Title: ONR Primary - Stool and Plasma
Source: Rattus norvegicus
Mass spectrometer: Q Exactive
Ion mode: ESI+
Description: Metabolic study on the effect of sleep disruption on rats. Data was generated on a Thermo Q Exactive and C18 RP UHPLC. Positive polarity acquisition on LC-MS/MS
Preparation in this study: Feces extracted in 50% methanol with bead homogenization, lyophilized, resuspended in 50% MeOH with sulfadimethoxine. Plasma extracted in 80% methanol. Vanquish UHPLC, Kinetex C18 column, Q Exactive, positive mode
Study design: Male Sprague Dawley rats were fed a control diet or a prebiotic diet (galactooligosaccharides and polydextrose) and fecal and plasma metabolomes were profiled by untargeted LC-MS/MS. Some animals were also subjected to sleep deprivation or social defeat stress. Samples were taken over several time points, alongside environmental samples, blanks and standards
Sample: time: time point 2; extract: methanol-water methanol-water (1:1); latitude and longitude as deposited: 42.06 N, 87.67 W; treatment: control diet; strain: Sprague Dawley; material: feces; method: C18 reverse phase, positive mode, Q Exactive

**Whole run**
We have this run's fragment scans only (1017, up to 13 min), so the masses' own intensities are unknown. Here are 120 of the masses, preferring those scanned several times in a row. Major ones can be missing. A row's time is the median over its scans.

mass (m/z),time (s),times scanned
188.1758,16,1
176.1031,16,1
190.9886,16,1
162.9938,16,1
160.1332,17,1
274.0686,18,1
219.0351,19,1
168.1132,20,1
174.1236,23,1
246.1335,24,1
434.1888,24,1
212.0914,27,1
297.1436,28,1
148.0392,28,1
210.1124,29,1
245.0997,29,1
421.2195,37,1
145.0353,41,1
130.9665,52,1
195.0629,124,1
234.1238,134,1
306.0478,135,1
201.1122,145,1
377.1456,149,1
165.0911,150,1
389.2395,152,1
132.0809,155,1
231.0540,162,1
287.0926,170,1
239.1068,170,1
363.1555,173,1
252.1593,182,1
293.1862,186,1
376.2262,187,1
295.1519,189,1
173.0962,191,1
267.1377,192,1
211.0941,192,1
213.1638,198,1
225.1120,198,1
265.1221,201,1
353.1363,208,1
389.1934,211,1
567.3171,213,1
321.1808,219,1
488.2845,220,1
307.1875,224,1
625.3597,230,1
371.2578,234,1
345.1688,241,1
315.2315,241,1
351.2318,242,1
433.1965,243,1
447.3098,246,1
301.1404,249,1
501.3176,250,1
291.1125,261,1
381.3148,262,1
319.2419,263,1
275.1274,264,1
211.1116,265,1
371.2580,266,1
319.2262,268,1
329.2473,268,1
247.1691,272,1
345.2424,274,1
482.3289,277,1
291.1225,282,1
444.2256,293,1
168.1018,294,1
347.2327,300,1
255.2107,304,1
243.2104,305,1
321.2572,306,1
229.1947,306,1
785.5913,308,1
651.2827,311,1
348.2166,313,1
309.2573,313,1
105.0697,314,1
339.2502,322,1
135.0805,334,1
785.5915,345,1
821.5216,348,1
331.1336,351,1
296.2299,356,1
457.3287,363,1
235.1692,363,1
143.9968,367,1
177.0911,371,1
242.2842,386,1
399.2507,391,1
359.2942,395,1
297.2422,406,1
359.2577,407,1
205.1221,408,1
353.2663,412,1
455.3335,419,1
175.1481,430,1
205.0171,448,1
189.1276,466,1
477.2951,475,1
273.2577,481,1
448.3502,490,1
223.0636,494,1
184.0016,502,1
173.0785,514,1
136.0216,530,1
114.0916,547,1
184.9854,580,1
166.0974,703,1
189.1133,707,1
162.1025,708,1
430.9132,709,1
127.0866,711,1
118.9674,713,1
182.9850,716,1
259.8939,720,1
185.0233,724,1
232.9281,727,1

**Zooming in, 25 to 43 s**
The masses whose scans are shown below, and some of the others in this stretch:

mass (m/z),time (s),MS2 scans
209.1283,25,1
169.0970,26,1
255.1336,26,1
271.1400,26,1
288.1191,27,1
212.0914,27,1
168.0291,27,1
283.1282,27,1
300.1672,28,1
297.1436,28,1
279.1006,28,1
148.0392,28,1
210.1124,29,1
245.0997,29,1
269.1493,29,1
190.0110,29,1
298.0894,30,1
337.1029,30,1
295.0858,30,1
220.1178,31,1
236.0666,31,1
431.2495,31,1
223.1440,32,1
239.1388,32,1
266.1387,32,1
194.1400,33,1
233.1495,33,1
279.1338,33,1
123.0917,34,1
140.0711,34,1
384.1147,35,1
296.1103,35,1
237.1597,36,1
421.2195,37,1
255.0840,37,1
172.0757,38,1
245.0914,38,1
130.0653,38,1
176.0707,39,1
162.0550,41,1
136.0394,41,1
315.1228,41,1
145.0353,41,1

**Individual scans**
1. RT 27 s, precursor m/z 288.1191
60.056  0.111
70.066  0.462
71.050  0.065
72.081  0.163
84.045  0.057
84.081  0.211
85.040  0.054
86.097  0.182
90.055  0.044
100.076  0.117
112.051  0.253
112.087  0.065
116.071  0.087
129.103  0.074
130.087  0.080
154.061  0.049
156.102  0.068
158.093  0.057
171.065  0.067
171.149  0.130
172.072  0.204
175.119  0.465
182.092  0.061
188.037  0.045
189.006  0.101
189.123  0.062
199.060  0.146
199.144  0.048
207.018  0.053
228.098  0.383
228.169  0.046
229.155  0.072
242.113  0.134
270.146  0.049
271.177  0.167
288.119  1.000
Losses from the precursor: CH2O2 to 242.113, C2H4O2 to 228.098, C6H8O6 to 112.087, C8H13NO5 to 85.040. By mass alone: 172.072 C6H10N3O3+, 158.093 C6H12N3O2+, 154.061 C6H8N3O2+, 130.087 C6H12NO2+, 129.103 C6H13N2O+, 116.071 C5H10NO2+, 112.087 C5H10N3+, 112.051 C4H6N3O+, 100.076 C5H10NO+, 90.055 C3H8NO2+, 86.097 C5H12N+, 85.040 C3H5N2O+, 84.081 C5H10N+, 84.045 C4H6NO+, 71.050 C4H7O+. Commonly read as 86.097 (leucine or isoleucine immonium), 84.081 (lysine or pipecolate immonium), though other structures fit. No confident formula. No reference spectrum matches.

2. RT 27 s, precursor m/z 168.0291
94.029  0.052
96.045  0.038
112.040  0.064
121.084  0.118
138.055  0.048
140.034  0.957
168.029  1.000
Tentatively 2,6-Pyridinedicarboxylic acid, O=C(O)c1cccc(C(=O)O)n1 (C7H5NO4, [M+H]+). Confidence 0.50. Class: Pyridines and derivatives.
Candidates for C7H5NO4 [M+H]+, with the chance of each:
2,6-Pyridinedicarboxylic acid, O=C(O)c1cccc(C(=O)O)n1: 50%
6-formyl-5-hydroxypyridine-2-carboxylic acid, O=Cc1nc(C(=O)O)ccc1O: 5%
6-formyl-4-oxo-1H-pyridine-2-carboxylic acid, O=Cc1cc(=O)cc(C(=O)O)[nH]1: 3%
none of these: 42%
Assigned peaks:
94.029 C5H4NO+ loss of C2H2O3
96.045 C5H6NO+ loss of C2O3
112.040 C5H6NO2+ loss of C2O2
140.034 C6H6NO3+ loss of CO
168.029 C7H6NO4+ (precursor)

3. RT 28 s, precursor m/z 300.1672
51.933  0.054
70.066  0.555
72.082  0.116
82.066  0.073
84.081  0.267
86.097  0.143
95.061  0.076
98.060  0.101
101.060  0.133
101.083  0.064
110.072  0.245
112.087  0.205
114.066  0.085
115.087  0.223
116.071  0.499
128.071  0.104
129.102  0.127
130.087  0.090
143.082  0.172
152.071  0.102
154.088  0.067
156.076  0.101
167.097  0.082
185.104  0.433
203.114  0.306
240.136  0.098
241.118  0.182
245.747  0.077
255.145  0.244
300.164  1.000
By mass alone: 152.071 C8H10NO2+, 143.082 C6H11N2O2+, 129.102 C6H13N2O+, 128.071 C6H10NO2+, 116.071 C5H10NO2+, 115.087 C5H11N2O+, 114.066 C4H8N3O+, 112.087 C5H10N3+, 110.072 C5H8N3+, 101.083 C3H9N4+, 101.060 C5H9O2+, 98.060 C5H8NO+, 95.061 C5H7N2+, 82.066 C5H8N+. Commonly read as 110.072 (histidine immonium), though other structures fit. No confident formula. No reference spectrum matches.

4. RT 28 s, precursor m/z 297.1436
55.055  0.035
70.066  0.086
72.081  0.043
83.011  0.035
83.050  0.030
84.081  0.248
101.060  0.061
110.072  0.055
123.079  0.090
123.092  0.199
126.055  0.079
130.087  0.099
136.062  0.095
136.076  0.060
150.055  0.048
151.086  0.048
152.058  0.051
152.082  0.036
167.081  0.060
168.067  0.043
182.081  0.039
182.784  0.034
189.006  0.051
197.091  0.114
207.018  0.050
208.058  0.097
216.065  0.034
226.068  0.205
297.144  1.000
Likely formula C14H20N2O5 ([M+H]+, ion C14H21N2O5+). Confidence 0.79. Class: Carboxylic acids and derivatives. A better scan would help confirm this.
Candidates for C14H20N2O5 [M+H]+, with the chance of each:
CC(=O)NC(CCCCn1cc(O)c(=O)cc1C)C(=O)O (in silico): 7%
CC(=O)NC(CCCCn1ccc(=O)c(O)c1C)C(=O)O (in silico): 3%
none of these: 90%
Assigned peaks:
55.055 C4H7+
70.066 C4H8N+
72.081 C4H10N+
83.050 C5H7O+
84.081 C5H10N+
101.060 C5H9O2+ loss of C9H12N2O3
123.092 C7H11N2+ loss of C7H10O5
126.055 C6H8NO2+ loss of C8H13NO3
130.087 C6H12NO2+ loss of C8H9NO3
136.076 C8H10NO+ loss of C6H11NO4
150.055 C8H8NO2+ loss of C6H13NO3
152.058 C7H8N2O2+•
167.081 C8H11N2O2+ loss of C6H10O3
182.081 C9H12NO3+ loss of C5H9NO2
216.065 C12H10NO3+
297.144 C14H21N2O5+ (precursor)

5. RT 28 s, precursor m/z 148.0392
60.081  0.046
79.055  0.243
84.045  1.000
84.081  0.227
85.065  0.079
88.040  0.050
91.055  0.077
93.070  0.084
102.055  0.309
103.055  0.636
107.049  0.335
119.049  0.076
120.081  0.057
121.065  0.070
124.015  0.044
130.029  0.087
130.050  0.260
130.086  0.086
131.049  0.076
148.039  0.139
Ion formula C8H6NO2+; adduct and structure open. A better scan would help confirm this. Much of the strong signal is not assigned to this ion.

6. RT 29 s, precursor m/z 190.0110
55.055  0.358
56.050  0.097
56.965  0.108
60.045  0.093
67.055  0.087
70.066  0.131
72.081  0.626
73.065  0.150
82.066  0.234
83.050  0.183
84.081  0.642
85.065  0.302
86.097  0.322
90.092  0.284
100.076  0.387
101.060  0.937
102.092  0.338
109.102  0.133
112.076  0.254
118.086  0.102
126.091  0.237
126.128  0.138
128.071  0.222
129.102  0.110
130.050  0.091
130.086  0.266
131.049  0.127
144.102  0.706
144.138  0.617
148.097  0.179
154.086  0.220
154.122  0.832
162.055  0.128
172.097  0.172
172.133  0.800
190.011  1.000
Elutes with scan 2, and together they fit one molecule, C7H5NO4, as [M+H]+ there and [M+Na]+ here. So this ion is probably C7H5NNaO4+.

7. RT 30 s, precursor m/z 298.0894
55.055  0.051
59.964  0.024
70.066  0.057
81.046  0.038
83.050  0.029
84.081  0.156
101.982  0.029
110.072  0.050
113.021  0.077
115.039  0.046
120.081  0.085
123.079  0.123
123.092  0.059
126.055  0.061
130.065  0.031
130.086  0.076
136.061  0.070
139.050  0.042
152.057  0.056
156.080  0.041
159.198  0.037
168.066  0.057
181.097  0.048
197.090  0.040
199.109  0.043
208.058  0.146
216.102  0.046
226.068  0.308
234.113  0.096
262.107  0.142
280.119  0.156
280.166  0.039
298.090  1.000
Best ion formula, uncertain: C11H17NNaO7+. Confidence 0.53.
Candidates for C11H17NO7 [M+Na]+, with the chance of each:
CC(O)=NC1C2OCC(O2)C(O)C1OC(C)C(=O)O: 20%
none of these: 80%
Assigned peaks:
55.055 C4H7+
70.066 C4H8N+
83.050 C5H7O+
84.081 C5H10N+
101.982 C2NO4+ loss of C9H17NaO3
113.021 C3H6NaO3+ loss of C8H11NO4
115.039 C5H7O3+ loss of C6H10NNaO4
120.081 C8H10N+ loss of C3H7NaO7
123.079 C6H12NaO+ loss of C5H5NO6
126.055 C6H8NO2+ loss of C5H9NaO5
130.065 C9H8N+
130.086 C6H12NO2+ loss of C5H5NaO5
136.061 C4H10NO4+ loss of C7H7NaO3
156.080 C11H10N+
168.066 C8H10NO3+ loss of C3H7NaO4
208.058 C8H11NNaO4+ loss of C3H6O3
226.068 C8H13NNaO5+ loss of C3H4O2
298.090 C11H17NNaO7+ (precursor)

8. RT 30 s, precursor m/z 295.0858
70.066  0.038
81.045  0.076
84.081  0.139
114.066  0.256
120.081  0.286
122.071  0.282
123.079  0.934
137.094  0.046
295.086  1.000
Likely formula C12H14N4O3S ([M+H]+, ion C12H15N4O3S+). Confidence 0.71.
Candidates for C12H14N4O3S [M+H]+, with the chance of each:
Cc1ncc(Cn2c(C)c(CC(=O)O)sc2=O)c(N)n1 (in silico): 13%
none of these: 87%
Assigned peaks:
70.066 C4H8N+
81.045 C4H5N2+
84.081 C5H10N+
114.066 C4H8N3O+ loss of C8H7NO2S
120.081 C8H10N+ loss of C4H5N3O3S
122.071 C6H8N3+ loss of C6H7NO3S
123.079 C6H9N3+•
295.086 C12H15N4O3S+ (precursor)

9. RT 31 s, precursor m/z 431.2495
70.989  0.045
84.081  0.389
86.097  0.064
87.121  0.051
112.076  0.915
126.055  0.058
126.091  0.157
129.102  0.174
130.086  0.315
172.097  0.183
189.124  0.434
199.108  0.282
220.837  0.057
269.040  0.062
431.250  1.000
Best ion formula, uncertain: C19H35N4O7+. This spectrum alone may not be enough to confirm it. Confidence 0.60.
Assigned peaks:
84.081 C5H10N+
86.097 C5H12N+
112.076 C6H10NO+
126.055 C6H8NO2+
126.091 C7H12NO+
129.102 C6H13N2O+
130.086 C6H12NO2+
172.097 C8H14NO3+
189.124 C8H17N2O3+
199.108 C9H15N2O3+
431.250 C19H35N4O7+ (precursor)

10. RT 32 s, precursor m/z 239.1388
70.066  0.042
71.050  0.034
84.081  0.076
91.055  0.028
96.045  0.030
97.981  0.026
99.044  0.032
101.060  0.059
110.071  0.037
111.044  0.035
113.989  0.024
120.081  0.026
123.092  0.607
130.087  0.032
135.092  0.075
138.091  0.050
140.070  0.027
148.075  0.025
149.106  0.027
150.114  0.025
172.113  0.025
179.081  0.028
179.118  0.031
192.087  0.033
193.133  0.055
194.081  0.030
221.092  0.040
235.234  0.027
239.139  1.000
Best ion formula, uncertain: C12H19N2O3+. Confidence 0.70.
Assigned peaks:
70.066 C4H8N+ loss of C8H11NO3
71.050 C4H7O+ loss of C8H12N2O2
84.081 C5H10N+ loss of C7H9NO3
91.055 C7H7+ loss of C5H12N2O3
96.045 C5H6NO+ loss of C7H13NO2
99.044 C5H7O2+ loss of C7H12N2O
101.060 C5H9O2+ loss of C7H10N2O
111.044 C6H7O2+ loss of C6H12N2O
120.081 C8H10N+ loss of C4H9NO3
123.092 C7H11N2+ loss of C5H8O3
130.087 C6H12NO2+ loss of C6H7NO
135.092 C8H11N2+ loss of C4H8O3
138.091 C8H12NO+ loss of C4H7NO2
140.070 C7H10NO2+ loss of C5H9NO
179.081 C9H11N2O2+ loss of C3H8O
179.118 C10H15N2O+ loss of C2H4O2
193.133 C11H17N2O+ loss of CH2O2
194.081 C10H12NO3+ loss of C2H7N
239.139 C12H19N2O3+ (precursor)

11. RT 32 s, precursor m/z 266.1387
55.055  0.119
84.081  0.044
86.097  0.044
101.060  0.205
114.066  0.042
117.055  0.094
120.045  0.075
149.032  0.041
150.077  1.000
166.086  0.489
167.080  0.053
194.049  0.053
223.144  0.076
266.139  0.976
Ion formula C14H20NO4+; adduct and structure open.

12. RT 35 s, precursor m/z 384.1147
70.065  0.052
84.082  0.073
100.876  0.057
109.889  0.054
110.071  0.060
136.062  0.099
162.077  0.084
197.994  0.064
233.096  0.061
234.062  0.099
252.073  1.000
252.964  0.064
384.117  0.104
[M+H]+ of C14H17N5O8, probably S-N6-succinyladenosine, O=C(O)CC(Nc1ncnc2c1ncn2C1OC(CO)C(O)C1O)C(=O)O. Confidence 0.90.
Candidates for C14H17N5O8 [M+H]+, with the chance of each:
S-N6-succinyladenosine, O=C(O)CC(Nc1ncnc2c1ncn2C1OC(CO)C(O)C1O)C(=O)O: 90%
none of these: 10%
Assigned peaks:
70.065 C4H8N+
84.082 C5H10N+
110.071 C5H8N3+
136.062 C5H6N5+ protonated adenine
252.073 C9H10N5O4+ from *n1cnc2c(NC(CC(=O)O)C(=O)O)ncnc21
384.117 C14H18N5O8+ (precursor)

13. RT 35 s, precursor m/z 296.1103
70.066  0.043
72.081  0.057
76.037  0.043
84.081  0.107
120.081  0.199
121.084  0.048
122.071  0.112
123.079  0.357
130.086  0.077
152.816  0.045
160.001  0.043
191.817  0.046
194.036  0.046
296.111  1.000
Ion formula C12H19NNaO6+; adduct and structure open. Another ion of the same compound would help confirm this.

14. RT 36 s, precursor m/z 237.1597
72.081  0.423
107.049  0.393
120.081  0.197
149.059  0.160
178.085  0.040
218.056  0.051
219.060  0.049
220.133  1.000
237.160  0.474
Tentatively N-(4-aminobutyl)-3-(4-hydroxyphenyl)propanimidic acid, NCCCCNC(=O)CCc1ccc(O)cc1 (C13H20N2O2, [M+H]+). Confidence 0.63.
Candidates for C13H20N2O2 [M+H]+, with the chance of each:
N-(4-aminobutyl)-3-(4-hydroxyphenyl)propanimidic acid, NCCCCNC(=O)CCc1ccc(O)cc1: 63%
N-(4-aminobutyl)-3-(2-hydroxyphenyl)propanamide, NCCCCNC(=O)CCc1ccccc1O: 3%
none of these: 34%
Assigned peaks:
72.081 C4H10N+ loss of C9H11NO2
107.049 C7H7O+ loss of C6H14N2O
120.081 C8H10N+ loss of C5H11NO2
149.059 C9H9O2+ loss of C4H12N2
220.133 C13H18NO2+ loss of NH3
237.160 C13H21N2O2+ (precursor)

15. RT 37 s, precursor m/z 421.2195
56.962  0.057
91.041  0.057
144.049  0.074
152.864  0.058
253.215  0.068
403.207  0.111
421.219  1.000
Best ion formula, uncertain: C21H34NaO7+. A better scan would help confirm this.

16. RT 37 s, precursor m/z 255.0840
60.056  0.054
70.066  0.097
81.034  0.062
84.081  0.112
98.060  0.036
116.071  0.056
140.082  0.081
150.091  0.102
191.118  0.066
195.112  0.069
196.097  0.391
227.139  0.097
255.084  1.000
By mass alone: 150.091 C9H12NO+, 140.082 C6H10N3O+, 116.071 C5H10NO2+, 98.060 C5H8NO+, 84.081 C5H10N+. Commonly read as 84.081 (lysine or pipecolate immonium), though other structures fit. No confident formula. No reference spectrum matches.

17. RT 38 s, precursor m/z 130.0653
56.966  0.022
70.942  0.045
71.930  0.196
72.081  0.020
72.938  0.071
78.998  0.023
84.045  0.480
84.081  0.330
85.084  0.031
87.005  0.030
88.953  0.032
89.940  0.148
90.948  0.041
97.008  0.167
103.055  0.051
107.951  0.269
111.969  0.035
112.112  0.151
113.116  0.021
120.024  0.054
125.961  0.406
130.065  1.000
Ion formula C9H8N+; adduct and structure open. Possibly formed in the source. Much of the strong signal is not assigned to this ion.

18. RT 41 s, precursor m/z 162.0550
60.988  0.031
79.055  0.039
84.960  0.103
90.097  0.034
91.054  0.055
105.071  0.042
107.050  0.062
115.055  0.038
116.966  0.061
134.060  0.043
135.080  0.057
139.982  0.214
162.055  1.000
Best ion formula, uncertain: C9H8NO2+. A better scan would help confirm this.

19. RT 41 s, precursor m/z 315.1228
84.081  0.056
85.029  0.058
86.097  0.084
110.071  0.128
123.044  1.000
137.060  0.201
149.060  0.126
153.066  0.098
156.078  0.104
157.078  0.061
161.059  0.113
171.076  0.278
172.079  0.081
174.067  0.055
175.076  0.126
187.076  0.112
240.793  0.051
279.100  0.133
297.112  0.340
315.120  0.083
Best ion formula, uncertain: C18H19O5+. Confidence 0.84.
Assigned peaks:
85.029 C4H5O2+
123.044 C7H7O2+ loss of C11H12O3
137.060 C8H9O2+ loss of C10H10O3
149.060 C9H9O2+ loss of C9H10O3
161.059 C10H9O2+ loss of C8H10O3
175.076 C11H11O2+ loss of C7H8O3
187.076 C12H11O2+ loss of C6H8O3
297.112 C18H17O4+ loss of H2O
315.120 C18H19O5+ (precursor)

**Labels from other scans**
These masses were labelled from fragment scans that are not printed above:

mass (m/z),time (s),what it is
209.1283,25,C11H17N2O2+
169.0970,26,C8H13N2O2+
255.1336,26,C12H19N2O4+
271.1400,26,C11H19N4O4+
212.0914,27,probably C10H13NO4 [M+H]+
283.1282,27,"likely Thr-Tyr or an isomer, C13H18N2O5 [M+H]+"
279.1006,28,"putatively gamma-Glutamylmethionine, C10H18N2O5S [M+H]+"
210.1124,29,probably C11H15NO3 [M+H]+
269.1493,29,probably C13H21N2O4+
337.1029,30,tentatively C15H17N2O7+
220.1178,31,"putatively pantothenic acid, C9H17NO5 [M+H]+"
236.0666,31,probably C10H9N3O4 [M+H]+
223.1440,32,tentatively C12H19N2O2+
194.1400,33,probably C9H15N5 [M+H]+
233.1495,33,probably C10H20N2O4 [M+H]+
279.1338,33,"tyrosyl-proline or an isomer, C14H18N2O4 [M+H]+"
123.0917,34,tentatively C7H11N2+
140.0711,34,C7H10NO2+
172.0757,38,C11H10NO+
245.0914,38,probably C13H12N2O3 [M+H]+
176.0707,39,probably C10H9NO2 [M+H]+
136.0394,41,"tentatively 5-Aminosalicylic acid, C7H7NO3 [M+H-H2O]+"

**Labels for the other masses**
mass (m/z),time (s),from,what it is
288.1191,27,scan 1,unassigned
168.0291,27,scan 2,"tentatively 2,6-Pyridinedicarboxylic acid, C7H5NO4 [M+H]+"
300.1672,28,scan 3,unassigned
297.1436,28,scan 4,probably C14H20N2O5 [M+H]+
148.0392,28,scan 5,probably C8H6NO2+ (the spectrum may be mixed)
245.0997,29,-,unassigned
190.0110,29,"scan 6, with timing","probably [M+Na]+ of the molecule that gives 168.0291 (tentatively 2,6-Pyridinedicarboxylic acid)"
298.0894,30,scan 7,tentatively C11H17NNaO7+
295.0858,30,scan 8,probably C12H14N4O3S [M+H]+
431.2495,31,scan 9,tentatively C19H35N4O7+
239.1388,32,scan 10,tentatively C12H19N2O3+
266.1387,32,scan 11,probably C14H20NO4+
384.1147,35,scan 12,"likely S-N6-succinyladenosine, C14H17N5O8 [M+H]+"
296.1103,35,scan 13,probably C12H19NNaO6+
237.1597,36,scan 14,"tentatively N-(4-aminobutyl)-3-(4-hydroxyphenyl)propanimidic acid, C13H20N2O2 [M+H]+"
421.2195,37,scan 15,tentatively C21H34NaO7+
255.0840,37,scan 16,unassigned
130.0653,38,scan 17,probably C9H8N+ (the spectrum may be mixed)
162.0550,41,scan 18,tentatively C9H8NO2+
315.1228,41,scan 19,tentatively C18H19O5+
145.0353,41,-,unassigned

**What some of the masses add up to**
- At 27 s, 2 masses probably come from one molecule, tentatively 2,6-Pyridinedicarboxylic acid (C7H5NO4): 168.0291 [M+H]+ and 190.0110 [M+Na]+.